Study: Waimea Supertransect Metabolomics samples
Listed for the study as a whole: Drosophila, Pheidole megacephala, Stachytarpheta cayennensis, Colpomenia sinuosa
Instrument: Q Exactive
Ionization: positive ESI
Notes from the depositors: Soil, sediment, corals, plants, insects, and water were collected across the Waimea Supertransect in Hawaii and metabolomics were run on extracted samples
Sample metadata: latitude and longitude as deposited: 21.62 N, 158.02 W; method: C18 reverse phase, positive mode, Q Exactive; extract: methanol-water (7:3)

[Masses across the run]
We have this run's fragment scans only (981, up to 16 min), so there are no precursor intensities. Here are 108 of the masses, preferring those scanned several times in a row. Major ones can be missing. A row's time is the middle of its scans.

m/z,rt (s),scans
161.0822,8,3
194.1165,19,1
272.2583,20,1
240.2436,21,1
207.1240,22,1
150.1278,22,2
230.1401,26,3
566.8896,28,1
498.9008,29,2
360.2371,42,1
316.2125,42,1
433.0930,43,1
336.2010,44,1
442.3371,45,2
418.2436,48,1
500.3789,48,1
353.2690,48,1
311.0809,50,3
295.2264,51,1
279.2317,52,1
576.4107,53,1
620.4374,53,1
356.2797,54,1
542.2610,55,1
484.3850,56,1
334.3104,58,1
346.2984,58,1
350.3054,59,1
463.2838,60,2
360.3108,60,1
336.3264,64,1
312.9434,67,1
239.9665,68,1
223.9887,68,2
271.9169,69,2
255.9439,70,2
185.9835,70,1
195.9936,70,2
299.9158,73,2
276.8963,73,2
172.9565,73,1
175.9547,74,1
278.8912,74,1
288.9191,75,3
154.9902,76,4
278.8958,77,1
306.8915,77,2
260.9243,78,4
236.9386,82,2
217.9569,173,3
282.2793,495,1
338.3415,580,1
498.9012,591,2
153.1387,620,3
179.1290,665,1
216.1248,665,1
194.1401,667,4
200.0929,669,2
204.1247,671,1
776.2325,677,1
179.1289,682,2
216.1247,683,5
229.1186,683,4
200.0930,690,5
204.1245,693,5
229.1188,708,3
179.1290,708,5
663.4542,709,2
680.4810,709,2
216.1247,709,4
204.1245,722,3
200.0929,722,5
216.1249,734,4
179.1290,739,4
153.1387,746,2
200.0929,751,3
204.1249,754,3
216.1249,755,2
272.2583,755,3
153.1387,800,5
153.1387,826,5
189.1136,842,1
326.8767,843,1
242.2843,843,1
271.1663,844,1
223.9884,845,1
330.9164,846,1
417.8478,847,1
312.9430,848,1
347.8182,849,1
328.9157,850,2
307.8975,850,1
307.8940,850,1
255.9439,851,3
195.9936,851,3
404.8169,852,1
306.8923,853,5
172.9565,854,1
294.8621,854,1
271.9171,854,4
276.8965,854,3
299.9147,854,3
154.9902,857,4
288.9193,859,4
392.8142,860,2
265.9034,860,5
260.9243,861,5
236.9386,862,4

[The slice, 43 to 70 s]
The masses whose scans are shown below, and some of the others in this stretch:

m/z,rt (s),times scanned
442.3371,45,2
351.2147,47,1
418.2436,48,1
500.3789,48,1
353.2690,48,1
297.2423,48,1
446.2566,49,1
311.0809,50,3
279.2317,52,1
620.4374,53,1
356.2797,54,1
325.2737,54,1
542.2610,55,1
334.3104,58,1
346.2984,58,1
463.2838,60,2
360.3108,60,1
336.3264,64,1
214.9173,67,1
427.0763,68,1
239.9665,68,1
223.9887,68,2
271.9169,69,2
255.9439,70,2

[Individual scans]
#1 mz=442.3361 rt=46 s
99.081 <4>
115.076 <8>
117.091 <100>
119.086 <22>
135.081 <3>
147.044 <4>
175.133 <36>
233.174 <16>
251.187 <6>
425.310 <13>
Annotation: Likely PPG (7), CC(O)COC(C)COC(C)COC(C)COC(C)COC(C)COC(C)CO or a close isomer (C21H44O8, [M+NH4]+). (p = 0.86). Class: Organooxygen compounds.
Assigned peaks: 99.081 C6H11O+; 115.076 C6H11O2+; 117.091 C6H13O2+; 119.086 C9H11+; 175.133 C9H19O3+; 251.187 C12H27O5+; 425.310 C21H45O8+
Structure candidates for C21H44O8 [M+NH4]+, most likely first: 0.37 PPG (7), CC(O)COC(C)COC(C)COC(C)COC(C)COC(C)COC(C)CO; 0.04 CC(O)COCC(C)OCC(C)OCC(C)OCC(C)OCC(C)OCC(C)O; 0.59 something else

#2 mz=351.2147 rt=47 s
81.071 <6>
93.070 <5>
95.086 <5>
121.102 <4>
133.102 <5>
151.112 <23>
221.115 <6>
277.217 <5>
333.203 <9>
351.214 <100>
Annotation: Formula candidates: C18H32NaO5+ 0.47. Small ions: 133.102 C10H13+, 121.102 C9H13+, 95.086 C7H11+, 93.070 C7H9+, 81.071 C6H9+.

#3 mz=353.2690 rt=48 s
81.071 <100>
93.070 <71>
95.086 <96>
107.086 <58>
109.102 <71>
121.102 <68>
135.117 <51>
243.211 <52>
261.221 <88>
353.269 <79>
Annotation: [M+H]+ of MG 18:3, C21H36O4. (p = 0.91).
Assigned peaks: 81.071 C6H9+; 93.070 C7H9+; 95.086 C7H11+; 107.086 C8H11+; 109.102 C8H13+; 121.102 C9H13+; 135.117 C10H15+; 243.211 C18H27+; 261.221 C18H29O+; 353.269 C21H37O4+ precursor

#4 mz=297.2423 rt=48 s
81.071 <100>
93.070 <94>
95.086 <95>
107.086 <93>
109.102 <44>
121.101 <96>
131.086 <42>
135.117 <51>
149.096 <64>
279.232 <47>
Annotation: Composition C18H33O3+; not identified further. (p = 1.00).
Assigned peaks: 81.071 C6H9+; 93.070 C7H9+; 95.086 C7H11+; 107.086 C8H11+; 109.102 C8H13+; 121.101 C9H13+; 131.086 C10H11+; 135.117 C10H15+; 149.096 C10H13O+; 279.232 C18H31O2+

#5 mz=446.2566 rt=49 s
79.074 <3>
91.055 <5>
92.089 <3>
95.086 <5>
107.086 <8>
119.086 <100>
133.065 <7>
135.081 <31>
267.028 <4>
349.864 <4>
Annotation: Ion C25H36NO6+, likely [M+NH4]+ of C25H32O6; structure open. (p = 0.88).
Assigned peaks: 91.055 C7H7+; 95.086 C7H11+; 107.086 C8H11+; 119.086 C9H11+; 133.065 C9H9O+; 135.081 C9H11O+
Structure candidates for C25H32O6 [M+NH4]+, most likely first: 0.13 Cc1ccc(C2OC(C(O)CO)C3OC(c4ccc(C)c(C)c4)OC(C)C3O2)cc1C; 0.09 Cc1ccc(C2OC3COC(c4ccc(C(C)C)cc4)OC3C(C(O)CO)O2)cc1C; 0.05 Cc1ccc(C2OCC3OC(c4ccc(C(C)C)cc4)OC(C(O)CO)C3O2)cc1C; 0.73 something else

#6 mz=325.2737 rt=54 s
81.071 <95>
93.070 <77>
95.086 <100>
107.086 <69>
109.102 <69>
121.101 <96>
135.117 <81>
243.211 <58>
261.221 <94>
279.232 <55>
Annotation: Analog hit: FA 18:3 ethyl ester | [M+H]+ | delta +18.0106 | +H2O. 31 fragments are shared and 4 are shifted. That gives C20H37O3+. Treat the relationship as a lead only.
Assigned peaks: 81.071 C6H9+; 93.070 C7H9+; 95.086 C7H11+; 107.086 C8H11+; 109.102 C8H13+; 121.101 C9H13+; 135.117 C10H15+; 243.211 C18H27+; 261.221 C18H29O+; 279.232 C18H31O2+

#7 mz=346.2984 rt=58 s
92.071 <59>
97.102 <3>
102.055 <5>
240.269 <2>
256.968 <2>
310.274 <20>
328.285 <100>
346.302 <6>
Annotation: Small ions: 102.055 C4H8NO2+, 92.071 C3H10NO2+.

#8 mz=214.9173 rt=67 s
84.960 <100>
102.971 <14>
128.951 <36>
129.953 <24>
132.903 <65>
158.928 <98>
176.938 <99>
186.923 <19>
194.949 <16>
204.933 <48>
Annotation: Reads as inorganic or metal-containing ion. (p = 0.80)

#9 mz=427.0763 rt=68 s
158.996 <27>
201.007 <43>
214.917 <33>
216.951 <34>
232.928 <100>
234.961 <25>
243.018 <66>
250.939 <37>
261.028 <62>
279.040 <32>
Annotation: Reads as metal adduct ion. (p = 0.58)

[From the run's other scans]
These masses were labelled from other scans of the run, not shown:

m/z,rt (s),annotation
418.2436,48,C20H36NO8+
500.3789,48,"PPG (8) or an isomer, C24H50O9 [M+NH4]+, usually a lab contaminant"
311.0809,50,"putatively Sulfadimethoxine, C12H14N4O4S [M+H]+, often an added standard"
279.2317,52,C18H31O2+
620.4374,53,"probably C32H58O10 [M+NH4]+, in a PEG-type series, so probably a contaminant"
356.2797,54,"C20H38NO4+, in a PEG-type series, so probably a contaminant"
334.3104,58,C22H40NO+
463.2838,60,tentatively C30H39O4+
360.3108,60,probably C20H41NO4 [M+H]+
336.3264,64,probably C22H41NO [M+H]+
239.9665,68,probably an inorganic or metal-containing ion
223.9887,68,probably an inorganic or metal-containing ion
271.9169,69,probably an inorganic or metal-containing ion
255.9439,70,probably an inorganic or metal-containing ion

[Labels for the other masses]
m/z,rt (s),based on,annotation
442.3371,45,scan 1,"likely PPG (7) or an isomer, C21H44O8 [M+NH4]+, usually a lab contaminant"
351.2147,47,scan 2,not assigned
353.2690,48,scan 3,"MG 18:3, C21H36O4 [M+H]+"
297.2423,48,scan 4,C18H33O3+
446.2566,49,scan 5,probably C25H32O6 [M+NH4]+
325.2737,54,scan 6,C20H37O3+
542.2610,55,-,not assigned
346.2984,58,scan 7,not assigned
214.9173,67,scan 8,probably an inorganic or metal-containing ion
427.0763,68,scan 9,probably a metal adduct ion